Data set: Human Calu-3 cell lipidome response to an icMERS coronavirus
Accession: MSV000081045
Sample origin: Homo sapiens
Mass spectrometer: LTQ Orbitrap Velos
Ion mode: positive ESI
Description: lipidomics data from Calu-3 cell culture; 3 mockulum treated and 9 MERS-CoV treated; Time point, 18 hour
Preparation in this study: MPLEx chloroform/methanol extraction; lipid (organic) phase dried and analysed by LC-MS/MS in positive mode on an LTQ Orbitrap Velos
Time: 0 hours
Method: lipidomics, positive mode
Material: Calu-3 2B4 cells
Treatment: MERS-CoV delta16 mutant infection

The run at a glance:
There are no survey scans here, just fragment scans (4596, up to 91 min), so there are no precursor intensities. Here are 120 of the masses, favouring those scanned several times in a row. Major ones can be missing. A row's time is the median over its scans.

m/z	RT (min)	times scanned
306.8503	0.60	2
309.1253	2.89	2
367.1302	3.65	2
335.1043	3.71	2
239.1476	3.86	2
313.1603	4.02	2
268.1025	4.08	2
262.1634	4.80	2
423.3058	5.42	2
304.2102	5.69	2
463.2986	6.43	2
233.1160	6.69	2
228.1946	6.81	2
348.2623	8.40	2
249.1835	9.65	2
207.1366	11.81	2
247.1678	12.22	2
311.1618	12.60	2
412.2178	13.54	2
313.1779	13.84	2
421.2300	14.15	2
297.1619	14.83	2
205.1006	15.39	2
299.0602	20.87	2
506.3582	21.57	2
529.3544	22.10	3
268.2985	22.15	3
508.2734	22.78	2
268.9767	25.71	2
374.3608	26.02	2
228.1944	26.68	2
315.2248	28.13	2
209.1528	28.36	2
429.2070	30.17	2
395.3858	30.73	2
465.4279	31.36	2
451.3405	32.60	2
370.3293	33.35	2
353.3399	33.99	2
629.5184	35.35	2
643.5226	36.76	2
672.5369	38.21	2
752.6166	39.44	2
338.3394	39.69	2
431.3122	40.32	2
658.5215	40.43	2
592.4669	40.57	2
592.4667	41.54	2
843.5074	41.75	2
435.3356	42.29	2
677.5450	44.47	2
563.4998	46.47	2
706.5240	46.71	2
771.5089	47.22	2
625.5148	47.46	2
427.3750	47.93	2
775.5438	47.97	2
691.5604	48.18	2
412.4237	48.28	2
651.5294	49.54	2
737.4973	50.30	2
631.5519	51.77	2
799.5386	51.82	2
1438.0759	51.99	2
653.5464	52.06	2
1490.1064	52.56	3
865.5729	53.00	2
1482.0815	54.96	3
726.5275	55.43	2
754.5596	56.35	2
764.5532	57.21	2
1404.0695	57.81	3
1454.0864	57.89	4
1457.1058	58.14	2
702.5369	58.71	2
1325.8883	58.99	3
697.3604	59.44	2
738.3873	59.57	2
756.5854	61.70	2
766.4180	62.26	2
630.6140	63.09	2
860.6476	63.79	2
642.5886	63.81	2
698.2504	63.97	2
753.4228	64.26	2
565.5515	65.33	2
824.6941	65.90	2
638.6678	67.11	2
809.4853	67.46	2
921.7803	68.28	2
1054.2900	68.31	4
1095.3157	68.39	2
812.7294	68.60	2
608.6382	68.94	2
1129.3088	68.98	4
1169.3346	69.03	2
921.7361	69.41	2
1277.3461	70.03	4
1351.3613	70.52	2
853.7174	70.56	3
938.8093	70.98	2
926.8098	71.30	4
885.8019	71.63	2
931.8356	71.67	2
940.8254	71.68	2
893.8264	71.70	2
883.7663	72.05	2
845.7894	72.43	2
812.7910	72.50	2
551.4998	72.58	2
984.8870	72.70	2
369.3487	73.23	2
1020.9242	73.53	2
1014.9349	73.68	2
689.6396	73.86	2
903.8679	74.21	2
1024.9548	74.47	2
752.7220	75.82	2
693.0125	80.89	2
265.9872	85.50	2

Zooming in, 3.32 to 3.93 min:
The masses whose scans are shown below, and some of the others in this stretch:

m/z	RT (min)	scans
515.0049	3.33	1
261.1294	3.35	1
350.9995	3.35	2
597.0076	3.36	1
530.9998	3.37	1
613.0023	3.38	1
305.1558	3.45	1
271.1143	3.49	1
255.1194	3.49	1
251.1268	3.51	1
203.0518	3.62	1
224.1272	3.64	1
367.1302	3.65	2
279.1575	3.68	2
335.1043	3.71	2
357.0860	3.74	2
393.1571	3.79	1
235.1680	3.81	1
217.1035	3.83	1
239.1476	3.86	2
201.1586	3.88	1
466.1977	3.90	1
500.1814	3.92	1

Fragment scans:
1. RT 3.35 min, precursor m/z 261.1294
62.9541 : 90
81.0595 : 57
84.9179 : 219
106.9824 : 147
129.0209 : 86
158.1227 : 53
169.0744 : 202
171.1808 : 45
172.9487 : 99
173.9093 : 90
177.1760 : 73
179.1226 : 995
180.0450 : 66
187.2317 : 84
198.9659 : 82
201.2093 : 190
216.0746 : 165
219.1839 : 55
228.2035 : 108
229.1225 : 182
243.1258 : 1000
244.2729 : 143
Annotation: Tentative composition C10H22NaO6+. This ion alone may not settle the call. Much of the strong signal is not assigned to this ion.

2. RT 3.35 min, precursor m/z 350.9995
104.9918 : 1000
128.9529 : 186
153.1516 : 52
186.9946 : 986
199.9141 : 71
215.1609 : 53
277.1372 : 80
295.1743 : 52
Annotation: Probably not a sample metabolite as such: salt cluster ion, C8H12O8Na5+.

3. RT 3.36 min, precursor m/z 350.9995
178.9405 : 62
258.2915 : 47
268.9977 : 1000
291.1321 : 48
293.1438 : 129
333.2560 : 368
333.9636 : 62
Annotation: Probably not a sample metabolite as such: salt cluster ion, C8H12O8Na5+. This scan alone may not settle the call.

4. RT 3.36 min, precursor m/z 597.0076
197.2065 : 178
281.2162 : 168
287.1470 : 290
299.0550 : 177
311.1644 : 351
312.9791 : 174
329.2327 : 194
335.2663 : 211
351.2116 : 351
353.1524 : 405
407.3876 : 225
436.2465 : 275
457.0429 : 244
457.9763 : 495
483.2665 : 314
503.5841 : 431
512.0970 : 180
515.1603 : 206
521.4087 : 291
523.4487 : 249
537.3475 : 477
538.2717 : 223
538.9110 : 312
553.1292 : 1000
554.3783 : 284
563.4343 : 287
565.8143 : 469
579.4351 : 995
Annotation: Probably not a sample metabolite as such: salt cluster ion, C14H21O14Na8+. This scan alone may not settle the call.

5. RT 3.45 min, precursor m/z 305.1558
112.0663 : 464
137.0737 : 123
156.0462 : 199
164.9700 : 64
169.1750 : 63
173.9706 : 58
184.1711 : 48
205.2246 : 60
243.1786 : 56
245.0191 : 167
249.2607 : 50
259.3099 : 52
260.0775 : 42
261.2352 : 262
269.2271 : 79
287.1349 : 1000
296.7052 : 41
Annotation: Ion formula C12H26NaO7+; adduct and structure open. This ion alone may not settle the call. Much of the strong signal is not assigned to this ion.

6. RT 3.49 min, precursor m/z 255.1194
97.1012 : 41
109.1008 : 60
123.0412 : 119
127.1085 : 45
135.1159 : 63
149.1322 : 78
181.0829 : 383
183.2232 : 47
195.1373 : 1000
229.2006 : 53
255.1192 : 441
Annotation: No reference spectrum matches. No confident formula. By mass alone: 109.1008 C8H13+.

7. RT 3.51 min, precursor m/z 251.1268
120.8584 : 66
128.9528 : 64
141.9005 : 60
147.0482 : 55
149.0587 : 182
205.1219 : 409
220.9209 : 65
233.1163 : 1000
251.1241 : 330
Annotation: C14H19O4+; most likely C14H18O4 as [M+H]+. No structure assigned. Class: Organooxygen compounds.
Fragment ions:
251.1241 precursor
233.1163 C14H17O3+ (H2O lost)
205.1219 C13H17O2+ (CH2O2 lost)
149.0587 C9H9O2+
Possible structures for C14H18O4 [M+H]+ (probability):
5-(4-ethoxyphenyl)-3-methyl-5-oxopentanoic acid, CCOc1ccc(C(=O)CC(C)CC(=O)O)cc1: 0.22
6-(4-ethoxyphenyl)-6-oxohexanoic acid, CCOc1ccc(C(=O)CCCCC(=O)O)cc1: 0.17
other: 0.61

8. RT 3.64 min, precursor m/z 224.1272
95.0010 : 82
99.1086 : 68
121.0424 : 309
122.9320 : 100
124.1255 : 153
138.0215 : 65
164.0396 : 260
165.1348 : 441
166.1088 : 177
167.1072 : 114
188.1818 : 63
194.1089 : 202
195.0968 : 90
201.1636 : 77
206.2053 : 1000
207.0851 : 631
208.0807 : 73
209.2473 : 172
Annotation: Tentative composition C12H18NO3+. This scan alone may not settle the call. Much of the strong signal is not assigned to this ion.

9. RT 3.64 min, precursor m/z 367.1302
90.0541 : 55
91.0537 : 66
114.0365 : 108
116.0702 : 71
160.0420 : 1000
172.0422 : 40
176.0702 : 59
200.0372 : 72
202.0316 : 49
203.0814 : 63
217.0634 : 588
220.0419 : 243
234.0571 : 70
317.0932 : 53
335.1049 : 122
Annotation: [M+H]+ of C17H22N2O5S, probably COC(=O)C(NC(=O)Cc1ccccc1)C1NC(C(=O)O)C(C)(C)S1.
Fragment ions:
335.1049 C16H19N2O4S+ (CH4O lost)
317.0932 C16H17N2O3S+
234.0571 C12H12NO2S+
220.0419 C11H10NO2S+
203.0814 C11H11N2O2+
202.0316 C11H8NOS+
200.0372 C8H10NO3S+
176.0702 C10H10NO2+
172.0422 C7H10NO2S+
160.0420 C6H10NO2S+ (*C1NC(C(=O)O)C(C)(C)S1)
116.0702 C5H10NO2+
114.0365 C5H8NS+
91.0537 C7H7+ benzyl/tropylium
90.0541 C3H8NO2+
Possible structures for C17H22N2O5S [M+H]+ (probability):
COC(=O)C(NC(=O)Cc1ccccc1)C1NC(C(=O)O)C(C)(C)S1: 0.72
other: 0.28

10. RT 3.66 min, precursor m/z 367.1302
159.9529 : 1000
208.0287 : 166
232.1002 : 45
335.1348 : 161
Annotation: Ion formula C17H23N2O5S+; adduct and structure open. This scan alone may not settle the call. Much of the strong signal is not assigned to this ion.

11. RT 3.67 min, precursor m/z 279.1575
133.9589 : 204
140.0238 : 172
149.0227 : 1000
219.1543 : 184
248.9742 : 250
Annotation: C16H23O4+; most likely C16H22O4 as [M+H]+. No structure assigned. Class: Benzene and substituted derivatives.
Fragment ions:
149.0227 C8H5O3+
Possible structures for C16H22O4 [M+H]+ (probability):
Dibutyl phthalate, CCCCOC(=O)c1ccccc1C(=O)OCCCC: 0.27
Diisobutyl phthalate, CC(C)COC(=O)c1ccccc1C(=O)OCC(C)C: 0.05
Octyl hydrogen phthalate, CCCCCCCCOC(=O)c1ccccc1C(=O)O: 0.04
other: 0.64

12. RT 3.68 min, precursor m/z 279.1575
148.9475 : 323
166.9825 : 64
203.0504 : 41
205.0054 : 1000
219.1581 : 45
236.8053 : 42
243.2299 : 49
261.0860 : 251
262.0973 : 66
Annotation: Ion formula C16H23O4+; adduct and structure open. This scan alone may not settle the call. Much of the strong signal is not assigned to this ion.

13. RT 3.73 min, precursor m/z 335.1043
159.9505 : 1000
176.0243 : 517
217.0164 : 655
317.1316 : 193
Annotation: Ion formula C16H19N2O4S+; adduct and structure open. This scan alone may not settle the call. Much of the strong signal is not assigned to this ion.

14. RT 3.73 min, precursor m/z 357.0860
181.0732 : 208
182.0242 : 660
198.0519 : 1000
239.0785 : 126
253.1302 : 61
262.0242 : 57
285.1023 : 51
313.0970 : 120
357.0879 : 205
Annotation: [M+Na]+ of C16H18N2O4S; probably Penicillin G, CC1(C)SC2C(NC(=O)Cc3ccccc3)C(=O)N2C1C(=O)O or a near isomer. Class: Peptidomimetics.
Fragment ions:
357.0879 precursor
313.0970 C15H18N2NaO2S+ (CO2 lost)
285.1023 C14H18N2NaOS+ (C2O3 lost)
253.1302 C14H18N2NaO+
239.0785 C12H12N2NaO2+
198.0519 C10H9NNaO2+
182.0242 C6H9NNaO2S+
181.0732 C10H10N2Na+

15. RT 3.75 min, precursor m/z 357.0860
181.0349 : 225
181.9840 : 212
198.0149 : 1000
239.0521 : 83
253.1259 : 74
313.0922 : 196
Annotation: [M+Na]+ of C16H18N2O4S; probably Penicillin G, CC1(C)SC2C(NC(=O)Cc3ccccc3)C(=O)N2C1C(=O)O or a near isomer. Class: Peptidomimetics. This scan alone may not settle the call.
Fragment ions:
239.0521 C15H11OS+
198.0149 C9H5NNaO3+

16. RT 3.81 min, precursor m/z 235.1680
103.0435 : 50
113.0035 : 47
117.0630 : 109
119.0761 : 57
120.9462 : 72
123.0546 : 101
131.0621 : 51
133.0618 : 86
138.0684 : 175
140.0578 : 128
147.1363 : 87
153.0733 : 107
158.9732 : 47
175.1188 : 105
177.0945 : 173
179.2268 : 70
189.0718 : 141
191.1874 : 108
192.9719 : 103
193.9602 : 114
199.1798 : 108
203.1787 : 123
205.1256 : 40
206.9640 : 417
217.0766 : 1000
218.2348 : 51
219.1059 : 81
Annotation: Ion formula C15H23O2+; adduct and structure open. This scan alone may not settle the call. Much of the strong signal is not assigned to this ion.

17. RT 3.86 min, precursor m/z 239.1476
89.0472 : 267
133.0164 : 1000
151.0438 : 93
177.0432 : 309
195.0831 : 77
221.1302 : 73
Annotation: Ion formula C10H23O6+; adduct and structure open. This scan alone may not settle the call. Much of the strong signal is not assigned to this ion.

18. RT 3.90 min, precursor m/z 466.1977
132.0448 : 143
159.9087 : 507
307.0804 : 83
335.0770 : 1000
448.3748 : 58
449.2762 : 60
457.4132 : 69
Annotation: Tentative composition C22H32N3O6S+. This scan alone may not settle the call. Much of the strong signal is not assigned to this ion.

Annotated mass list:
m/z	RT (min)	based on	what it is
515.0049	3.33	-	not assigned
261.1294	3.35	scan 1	tentatively C10H22NaO6+ (the spectrum may be mixed)
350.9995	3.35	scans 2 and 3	probably a salt cluster ion
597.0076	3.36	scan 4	probably a salt cluster ion
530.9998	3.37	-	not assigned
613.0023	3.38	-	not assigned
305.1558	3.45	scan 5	probably C12H26NaO7+ (the spectrum may be mixed)
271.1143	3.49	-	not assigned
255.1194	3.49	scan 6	not assigned
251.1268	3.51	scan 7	probably C14H18O4 [M+H]+
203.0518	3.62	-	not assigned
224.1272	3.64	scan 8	tentatively C12H18NO3+ (the spectrum may be mixed)
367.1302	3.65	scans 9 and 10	likely COC(=O)C(NC(=O)Cc1ccccc1)C1NC(C(=O)O)C(C)(C)S1, C17H22N2O5S [M+H]+
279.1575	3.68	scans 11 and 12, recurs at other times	probably C16H22O4 [M+H]+ (perhaps background, or a peak's tail)
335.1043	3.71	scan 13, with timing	probably [M+H]+ of the molecule that gives 357.0860 (likely Penicillin G or an isomer)
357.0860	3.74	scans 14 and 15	likely Penicillin G or an isomer, C16H18N2O4S [M+Na]+
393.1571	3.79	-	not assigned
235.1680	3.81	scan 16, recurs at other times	probably C15H23O2+ (the spectrum may be mixed) (perhaps background, or a peak's tail)
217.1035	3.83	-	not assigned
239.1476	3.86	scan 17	probably C10H23O6+ (the spectrum may be mixed)
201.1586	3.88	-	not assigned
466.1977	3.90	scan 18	tentatively C22H32N3O6S+ (the spectrum may be mixed)
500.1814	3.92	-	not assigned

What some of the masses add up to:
- At 3.74 min, 2 masses probably come from one molecule, likely Penicillin G or an isomer (C16H18N2O4S): 357.0860 [M+Na]+ and 335.1043 [M+H]+.